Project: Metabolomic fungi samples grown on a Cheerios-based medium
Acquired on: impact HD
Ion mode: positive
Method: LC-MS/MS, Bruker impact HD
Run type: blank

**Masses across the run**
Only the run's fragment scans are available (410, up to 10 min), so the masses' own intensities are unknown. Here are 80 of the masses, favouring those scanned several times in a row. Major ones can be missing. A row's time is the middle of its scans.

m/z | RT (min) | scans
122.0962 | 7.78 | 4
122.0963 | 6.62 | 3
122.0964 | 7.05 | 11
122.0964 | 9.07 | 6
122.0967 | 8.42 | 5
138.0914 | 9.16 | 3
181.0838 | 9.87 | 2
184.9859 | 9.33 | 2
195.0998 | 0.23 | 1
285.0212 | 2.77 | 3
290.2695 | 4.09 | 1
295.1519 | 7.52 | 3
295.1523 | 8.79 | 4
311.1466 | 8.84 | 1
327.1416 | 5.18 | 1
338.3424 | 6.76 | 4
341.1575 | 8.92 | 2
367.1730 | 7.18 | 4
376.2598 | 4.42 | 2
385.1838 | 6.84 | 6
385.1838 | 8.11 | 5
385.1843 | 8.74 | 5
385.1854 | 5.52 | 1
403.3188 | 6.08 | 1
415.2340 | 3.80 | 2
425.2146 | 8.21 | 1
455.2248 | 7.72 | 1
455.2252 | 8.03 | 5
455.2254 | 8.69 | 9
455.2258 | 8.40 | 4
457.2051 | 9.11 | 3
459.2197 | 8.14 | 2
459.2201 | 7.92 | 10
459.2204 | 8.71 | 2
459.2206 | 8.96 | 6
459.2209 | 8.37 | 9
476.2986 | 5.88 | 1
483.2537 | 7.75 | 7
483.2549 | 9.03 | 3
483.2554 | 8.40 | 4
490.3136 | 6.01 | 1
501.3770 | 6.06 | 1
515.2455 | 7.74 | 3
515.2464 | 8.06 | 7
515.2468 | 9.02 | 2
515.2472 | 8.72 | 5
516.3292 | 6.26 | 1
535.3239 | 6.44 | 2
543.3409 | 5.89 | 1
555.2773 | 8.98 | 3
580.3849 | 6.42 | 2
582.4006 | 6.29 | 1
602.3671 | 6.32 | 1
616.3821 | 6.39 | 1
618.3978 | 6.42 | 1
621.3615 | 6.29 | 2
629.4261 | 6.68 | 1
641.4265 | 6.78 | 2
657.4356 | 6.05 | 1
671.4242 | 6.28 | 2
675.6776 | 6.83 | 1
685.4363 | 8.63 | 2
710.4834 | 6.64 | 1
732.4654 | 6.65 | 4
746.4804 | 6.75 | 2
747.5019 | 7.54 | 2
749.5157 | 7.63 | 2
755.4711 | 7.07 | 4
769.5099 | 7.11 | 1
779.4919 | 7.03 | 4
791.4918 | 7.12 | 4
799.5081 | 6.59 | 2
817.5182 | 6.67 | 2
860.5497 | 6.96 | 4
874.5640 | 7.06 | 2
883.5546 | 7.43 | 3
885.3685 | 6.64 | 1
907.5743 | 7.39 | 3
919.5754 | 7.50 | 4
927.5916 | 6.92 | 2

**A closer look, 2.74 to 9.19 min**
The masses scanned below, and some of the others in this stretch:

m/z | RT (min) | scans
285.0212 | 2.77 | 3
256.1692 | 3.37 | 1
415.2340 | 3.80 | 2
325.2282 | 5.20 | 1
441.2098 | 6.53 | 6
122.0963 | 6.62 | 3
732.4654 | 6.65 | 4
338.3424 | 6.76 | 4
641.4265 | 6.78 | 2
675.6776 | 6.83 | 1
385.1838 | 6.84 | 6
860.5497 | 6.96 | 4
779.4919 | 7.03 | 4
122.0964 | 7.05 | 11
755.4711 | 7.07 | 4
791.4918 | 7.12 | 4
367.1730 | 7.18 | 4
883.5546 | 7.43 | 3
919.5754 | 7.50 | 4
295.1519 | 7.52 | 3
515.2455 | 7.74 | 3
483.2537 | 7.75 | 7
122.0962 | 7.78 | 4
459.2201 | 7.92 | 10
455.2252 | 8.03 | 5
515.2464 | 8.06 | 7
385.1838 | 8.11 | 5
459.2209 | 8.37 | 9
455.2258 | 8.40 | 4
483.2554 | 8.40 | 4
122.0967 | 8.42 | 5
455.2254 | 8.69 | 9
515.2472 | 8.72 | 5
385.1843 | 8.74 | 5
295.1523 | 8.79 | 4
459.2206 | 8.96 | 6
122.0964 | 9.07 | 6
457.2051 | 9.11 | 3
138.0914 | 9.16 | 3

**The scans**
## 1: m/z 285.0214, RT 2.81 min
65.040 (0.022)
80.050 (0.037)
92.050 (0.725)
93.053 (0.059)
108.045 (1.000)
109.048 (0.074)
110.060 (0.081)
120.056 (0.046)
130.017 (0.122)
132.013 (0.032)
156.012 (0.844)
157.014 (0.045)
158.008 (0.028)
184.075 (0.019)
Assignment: [M+H]+ of Sulfachloropyridazine (C10H9ClN4O2S); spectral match. c1cc(S(=O)(=O)Nc2ccc(Cl)nn2)ccc1N.
Fragment ions: 80.050 = C5H6N+; 92.050 = C6H6N+ from *c1ccc(N)cc1; 108.045 = C6H6NO+ (loss of C4H4ClN3OS); 110.060 = C6H8NO+ (loss of C4H2ClN3OS); 120.056 = C6H6N3+ (loss of C4H4ClNO2S); 130.017 = C4H5ClN3+ from *Nc1ccc(Cl)nn1; 156.012 = C6H6NO2S+ from *S(=O)(=O)c1ccc(N)cc1

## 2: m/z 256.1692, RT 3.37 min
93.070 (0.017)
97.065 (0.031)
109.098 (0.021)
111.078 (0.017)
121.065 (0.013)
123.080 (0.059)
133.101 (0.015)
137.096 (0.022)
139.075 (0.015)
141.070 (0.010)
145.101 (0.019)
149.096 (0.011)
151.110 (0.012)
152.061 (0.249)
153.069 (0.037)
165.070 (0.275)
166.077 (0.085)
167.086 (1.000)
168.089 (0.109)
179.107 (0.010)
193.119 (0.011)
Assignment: Composition C17H22NO+; not identified further. Confidence 1.00. Class: Benzene and substituted derivatives.
Fragment ions: 123.080 = C8H11O+ (loss of C9H11N); 167.086 = C13H11+ (loss of C4H11NO)

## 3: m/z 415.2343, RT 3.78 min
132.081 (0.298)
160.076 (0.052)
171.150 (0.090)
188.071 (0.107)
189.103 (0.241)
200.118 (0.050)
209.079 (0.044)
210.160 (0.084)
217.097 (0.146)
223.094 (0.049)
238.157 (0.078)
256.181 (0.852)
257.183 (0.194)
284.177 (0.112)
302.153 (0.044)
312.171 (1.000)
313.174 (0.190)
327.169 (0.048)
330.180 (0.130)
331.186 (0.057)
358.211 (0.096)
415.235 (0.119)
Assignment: [M+H]+ of C22H30N4O4. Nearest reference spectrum Tentoxin, CN1C(=O)C(CC(C)C)NC(=O)C(C)N(C)C(=O)CNC(=O)C1=Cc1ccccc1; the fit is partial, so an isomer is as likely. The spectrum does not separate it from Cc1c(O)[nH]c(CC(C)C)c(O)n(C)c(Cc2ccccc2)c(O)ncc(=O)n1C.
Fragment ions: 132.081 = C9H10N+; 160.076 = C10H10NO+; 171.150 = C9H19N2O+; 188.071 = C11H10NO2+; 189.103 = C11H13N2O+; 200.118 = C12H14N3+; 210.160 = C11H20N3O+; 217.097 = C12H13N2O2+ (loss of C10H18N2O2); 238.157 = C17H20N+ (loss of C5H11N3O4); 256.181 = C16H22N3+ (loss of C6H9NO4); 302.153 = C21H20NO+; 312.171 = C18H22N3O2+ (loss of C4H9NO2); 327.169 = C19H23N2O3+ (loss of C3H8N2O); 330.180 = C18H24N3O3+ (loss of C4H7NO); 415.235 = precursor

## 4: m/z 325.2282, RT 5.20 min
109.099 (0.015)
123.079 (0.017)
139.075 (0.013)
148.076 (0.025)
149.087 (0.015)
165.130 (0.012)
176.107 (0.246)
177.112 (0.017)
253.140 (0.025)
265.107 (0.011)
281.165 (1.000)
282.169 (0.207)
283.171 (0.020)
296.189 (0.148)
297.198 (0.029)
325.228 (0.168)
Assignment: Composition C21H29N2O+; not identified further. Confidence 1.00.
Fragment ions: 176.107 = C11H14NO+ (loss of C10H15N); 281.165 = C18H21N2O+ (loss of C3H8); 325.228 = precursor

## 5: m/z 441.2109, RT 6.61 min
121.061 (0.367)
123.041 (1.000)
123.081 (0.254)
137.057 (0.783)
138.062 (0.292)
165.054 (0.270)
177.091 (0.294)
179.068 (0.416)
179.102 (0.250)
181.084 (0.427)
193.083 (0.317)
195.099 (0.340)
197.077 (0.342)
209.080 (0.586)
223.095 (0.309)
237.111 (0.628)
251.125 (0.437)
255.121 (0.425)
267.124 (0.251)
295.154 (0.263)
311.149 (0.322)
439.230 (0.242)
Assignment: Ion C20H34NaO9+, likely [M+Na]+ of C20H34O9; structure open. This scan alone may not settle the call. Confidence 0.80.
Fragment ions: 123.081 = C8H11O+; 165.054 = C9H9O3+; 177.091 = C11H13O2+; 295.154 = C16H23O5+; 311.149 = C16H23O6+

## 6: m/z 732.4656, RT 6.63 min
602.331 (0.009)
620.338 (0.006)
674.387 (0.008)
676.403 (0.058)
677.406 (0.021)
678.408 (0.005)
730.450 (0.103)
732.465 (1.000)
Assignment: Neutral losses: C4H8 to 676.403. Ranked ion formulas (unconfirmed): C41H66NO10+, score 0.14. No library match.

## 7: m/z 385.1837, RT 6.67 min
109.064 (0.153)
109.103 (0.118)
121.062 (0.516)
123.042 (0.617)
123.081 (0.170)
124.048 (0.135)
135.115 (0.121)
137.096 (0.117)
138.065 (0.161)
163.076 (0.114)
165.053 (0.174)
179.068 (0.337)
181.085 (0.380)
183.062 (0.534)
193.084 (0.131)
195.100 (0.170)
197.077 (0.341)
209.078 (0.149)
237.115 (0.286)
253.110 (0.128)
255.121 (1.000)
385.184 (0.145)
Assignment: Tentative composition C19H29O8+. This scan alone may not settle the call. Much of the strong signal is not assigned to this ion.

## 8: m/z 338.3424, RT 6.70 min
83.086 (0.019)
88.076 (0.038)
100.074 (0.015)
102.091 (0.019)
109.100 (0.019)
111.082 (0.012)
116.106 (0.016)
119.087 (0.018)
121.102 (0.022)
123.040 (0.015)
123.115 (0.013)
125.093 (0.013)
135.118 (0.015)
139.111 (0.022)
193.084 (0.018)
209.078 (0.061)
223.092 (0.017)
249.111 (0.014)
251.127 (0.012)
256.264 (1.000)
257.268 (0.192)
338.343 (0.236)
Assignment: [M+H]+ of C22H43NO; probably N-cyclohexylhexadecanamide, CCCCCCCCCCCCCCCC(=O)NC1CCCCC1 or a near isomer. Confidence 0.73.
Fragment ions: 256.264 = C16H34NO+ (loss of C6H10); 338.343 = precursor

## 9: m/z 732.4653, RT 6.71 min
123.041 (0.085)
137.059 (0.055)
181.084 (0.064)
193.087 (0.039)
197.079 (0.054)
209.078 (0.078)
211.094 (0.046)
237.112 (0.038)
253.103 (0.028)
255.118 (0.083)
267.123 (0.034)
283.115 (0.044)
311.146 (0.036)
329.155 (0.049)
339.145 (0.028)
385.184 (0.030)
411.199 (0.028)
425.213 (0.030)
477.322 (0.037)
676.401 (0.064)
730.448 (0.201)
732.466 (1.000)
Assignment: Neutral losses: C4H8 to 676.401. Ranked ion formulas (unconfirmed): C39H67NNaO10+, score 0.11. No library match.

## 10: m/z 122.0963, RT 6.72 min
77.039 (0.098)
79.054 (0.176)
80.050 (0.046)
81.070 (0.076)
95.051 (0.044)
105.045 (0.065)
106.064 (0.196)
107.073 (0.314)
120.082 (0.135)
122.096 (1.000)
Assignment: Ion C8H12N+, likely [M+H]+ of C8H11N; structure open. Confidence 0.89.
Ranked candidates for C8H11N [M+H]+: 2,4,6-Trimethylpyridine, Cc1cc(C)nc(C)c1 0.21; 3,5-Xylidine, Cc1cc(C)cc(N)c1 0.04; 2,3-Xylidine, Cc1cccc(N)c1C 0.03; 2,4-Dimethylaniline, Cc1ccc(N)c(C)c1 0.03; other 0.69
Fragment ions: 77.039 = C6H5+ (loss of C2H7N); 79.054 = C6H7+ (loss of C2H5N); 80.050 = C5H6N+ (loss of C3H6); 81.070 = C6H9+ (loss of C2H3N); 106.064 = C7H8N+ (loss of CH4); 122.096 = precursor

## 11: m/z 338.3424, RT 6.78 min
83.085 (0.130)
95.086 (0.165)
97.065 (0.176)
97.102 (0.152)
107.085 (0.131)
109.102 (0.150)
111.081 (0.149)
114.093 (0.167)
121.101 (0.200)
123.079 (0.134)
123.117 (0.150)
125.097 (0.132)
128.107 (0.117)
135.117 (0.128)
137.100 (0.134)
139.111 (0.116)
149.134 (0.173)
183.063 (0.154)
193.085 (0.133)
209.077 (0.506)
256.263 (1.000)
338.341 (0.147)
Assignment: Tentative composition C22H44NO+. Confidence 0.83.
Fragment ions: 83.085 = C6H11+; 95.086 = C7H11+; 97.065 = C6H9O+; 97.102 = C7H13+; 107.085 = C8H11+; 109.102 = C8H13+; 111.081 = C7H11O+; 121.101 = C9H13+; 123.079 = C8H11O+; 123.117 = C9H15+; 125.097 = C8H13O+; 128.107 = C7H14NO+; 135.117 = C10H15+; 139.111 = C9H15O+ (loss of C13H29N); 256.263 = C16H34NO+ (loss of C6H10); 338.341 = precursor

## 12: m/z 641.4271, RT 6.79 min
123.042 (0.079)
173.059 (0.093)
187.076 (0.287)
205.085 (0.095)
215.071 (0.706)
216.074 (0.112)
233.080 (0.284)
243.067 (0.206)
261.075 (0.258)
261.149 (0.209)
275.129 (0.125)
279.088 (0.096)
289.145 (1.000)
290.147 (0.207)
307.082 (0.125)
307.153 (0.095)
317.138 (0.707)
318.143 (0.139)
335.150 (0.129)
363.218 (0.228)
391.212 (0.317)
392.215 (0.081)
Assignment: Tentative composition C35H61O10+. Another ion of the same compound would help confirm this. Confidence 0.65.
Fragment ions: 173.059 = C11H9O2+; 187.076 = C12H11O2+; 205.085 = C12H13O3+; 215.071 = C13H11O3+; 233.080 = C13H13O4+; 243.067 = C14H11O4+; 261.075 = C14H13O5+; 261.149 = C16H21O3+; 275.129 = C16H19O4+; 289.145 = C17H21O4+; 307.082 = C15H15O7+; 307.153 = C17H23O5+; 317.138 = C18H21O5+; 335.150 = C18H23O6+; 363.218 = C21H31O5+

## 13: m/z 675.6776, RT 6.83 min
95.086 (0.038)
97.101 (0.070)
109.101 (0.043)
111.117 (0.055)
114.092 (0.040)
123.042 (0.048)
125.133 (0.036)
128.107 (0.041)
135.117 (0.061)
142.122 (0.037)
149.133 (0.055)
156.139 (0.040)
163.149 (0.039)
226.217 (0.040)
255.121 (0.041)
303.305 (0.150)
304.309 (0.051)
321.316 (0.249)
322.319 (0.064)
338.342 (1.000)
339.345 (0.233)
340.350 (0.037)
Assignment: Comes out with scan 8, and the two masses fit one molecule, C22H43NO, as [M+H]+ there and [2M+H]+ here. So this ion is probably C44H87N2O2+.
Fragment ions: 97.101 = C7H13+; 109.101 = C8H13+; 111.117 = C8H15+; 128.107 = C7H14NO+; 135.117 = C10H15+; 149.133 = C11H17+; 226.217 = C14H28NO+; 303.305 = C22H39+; 321.316 = C22H41O+; 338.342 = C22H44NO+

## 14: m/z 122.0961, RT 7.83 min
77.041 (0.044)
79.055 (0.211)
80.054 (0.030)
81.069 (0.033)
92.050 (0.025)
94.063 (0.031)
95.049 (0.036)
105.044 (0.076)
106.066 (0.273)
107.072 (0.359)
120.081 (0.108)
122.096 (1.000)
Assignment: Composition C8H12N+; not identified further. Confidence 0.92.
Fragment ions: 79.055 = C6H7+ (loss of C2H5N); 81.069 = C6H9+ (loss of C2H3N); 92.050 = C6H6N+ (loss of C2H6); 106.066 = C7H8N+ (loss of CH4); 122.096 = precursor

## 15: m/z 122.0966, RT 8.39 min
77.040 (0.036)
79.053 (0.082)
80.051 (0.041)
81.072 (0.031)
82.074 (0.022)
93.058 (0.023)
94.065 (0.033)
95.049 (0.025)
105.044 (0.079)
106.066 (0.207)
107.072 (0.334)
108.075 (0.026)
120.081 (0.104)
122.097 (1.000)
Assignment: Composition C8H12N+; not identified further. Confidence 1.00.
Fragment ions: 77.040 = C6H5+ (loss of C2H7N); 79.053 = C6H7+ (loss of C2H5N); 94.065 = C6H8N+ (loss of C2H4); 106.066 = C7H8N+ (loss of CH4); 122.097 = precursor

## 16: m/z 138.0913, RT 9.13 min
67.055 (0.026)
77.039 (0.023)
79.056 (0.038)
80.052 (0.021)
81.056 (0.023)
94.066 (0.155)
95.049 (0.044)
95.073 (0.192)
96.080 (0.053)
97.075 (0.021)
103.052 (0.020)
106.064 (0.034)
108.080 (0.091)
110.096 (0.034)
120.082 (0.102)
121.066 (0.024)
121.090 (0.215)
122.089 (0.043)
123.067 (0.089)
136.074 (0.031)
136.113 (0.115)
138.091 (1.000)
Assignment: Composition C8H12NO+; not identified further. Confidence 0.92.
Fragment ions: 67.055 = C5H7+ (loss of C3H5NO); 77.039 = C6H5+ (loss of C2H7NO); 94.066 = C6H8N+ (loss of C2H4O); 95.049 = C6H7O+ (loss of C2H5N); 96.080 = C6H10N+ (loss of C2H2O); 106.064 = C7H8N+ (loss of CH4O); 108.080 = C7H10N+ (loss of CH2O); 110.096 = C7H12N+ (loss of CO); 120.082 = C8H10N+ (loss of H2O); 138.091 = precursor

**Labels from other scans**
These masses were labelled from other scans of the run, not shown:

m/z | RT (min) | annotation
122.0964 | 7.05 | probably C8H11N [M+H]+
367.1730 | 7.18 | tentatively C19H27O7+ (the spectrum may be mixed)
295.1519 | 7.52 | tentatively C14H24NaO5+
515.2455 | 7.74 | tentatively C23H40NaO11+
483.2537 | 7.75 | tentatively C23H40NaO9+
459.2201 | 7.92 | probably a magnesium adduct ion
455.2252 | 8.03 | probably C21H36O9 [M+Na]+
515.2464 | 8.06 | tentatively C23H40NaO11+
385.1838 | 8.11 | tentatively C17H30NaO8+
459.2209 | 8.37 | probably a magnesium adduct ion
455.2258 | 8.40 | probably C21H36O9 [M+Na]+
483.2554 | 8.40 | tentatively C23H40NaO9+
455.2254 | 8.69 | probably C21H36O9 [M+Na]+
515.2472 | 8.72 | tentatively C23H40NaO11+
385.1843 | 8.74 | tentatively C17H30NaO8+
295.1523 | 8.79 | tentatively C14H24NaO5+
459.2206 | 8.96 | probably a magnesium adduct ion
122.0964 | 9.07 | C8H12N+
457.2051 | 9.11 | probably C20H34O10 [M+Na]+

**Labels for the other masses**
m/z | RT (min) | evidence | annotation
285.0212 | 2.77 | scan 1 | putatively Sulfachloropyridazine, C10H9ClN4O2S [M+H]+, often an added standard
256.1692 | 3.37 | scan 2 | C17H22NO+
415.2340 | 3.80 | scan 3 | tentatively Tentoxin or an isomer, C22H30N4O4 [M+H]+
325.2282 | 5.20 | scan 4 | C21H29N2O+
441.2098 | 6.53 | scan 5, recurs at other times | probably C20H34O9 [M+Na]+ (perhaps background, or a peak's tail)
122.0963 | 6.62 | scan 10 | probably C8H11N [M+H]+
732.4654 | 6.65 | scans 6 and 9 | unlabelled
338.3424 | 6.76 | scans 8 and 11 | likely N-cyclohexylhexadecanamide or an isomer, C22H43NO [M+H]+, usually a lab contaminant
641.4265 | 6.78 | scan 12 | tentatively C35H61O10+
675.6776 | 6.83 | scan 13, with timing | probably [2M+H]+ of the molecule that gives 338.3424 (likely N-cyclohexylhexadecanamide or an isomer), usually a lab contaminant
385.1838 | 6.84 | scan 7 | tentatively C19H29O8+ (the spectrum may be mixed)
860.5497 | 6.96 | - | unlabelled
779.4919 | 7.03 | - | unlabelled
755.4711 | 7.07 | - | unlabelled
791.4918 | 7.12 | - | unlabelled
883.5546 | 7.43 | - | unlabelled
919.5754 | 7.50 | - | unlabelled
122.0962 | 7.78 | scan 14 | C8H12N+
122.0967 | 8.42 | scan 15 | C8H12N+
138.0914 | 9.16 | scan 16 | C8H12NO+

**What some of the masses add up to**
- At 6.76 min, 2 masses probably come from one molecule, likely N-cyclohexylhexadecanamide or an isomer (C22H43NO), usually a lab contaminant: 338.3424 [M+H]+ and 675.6776 [2M+H]+.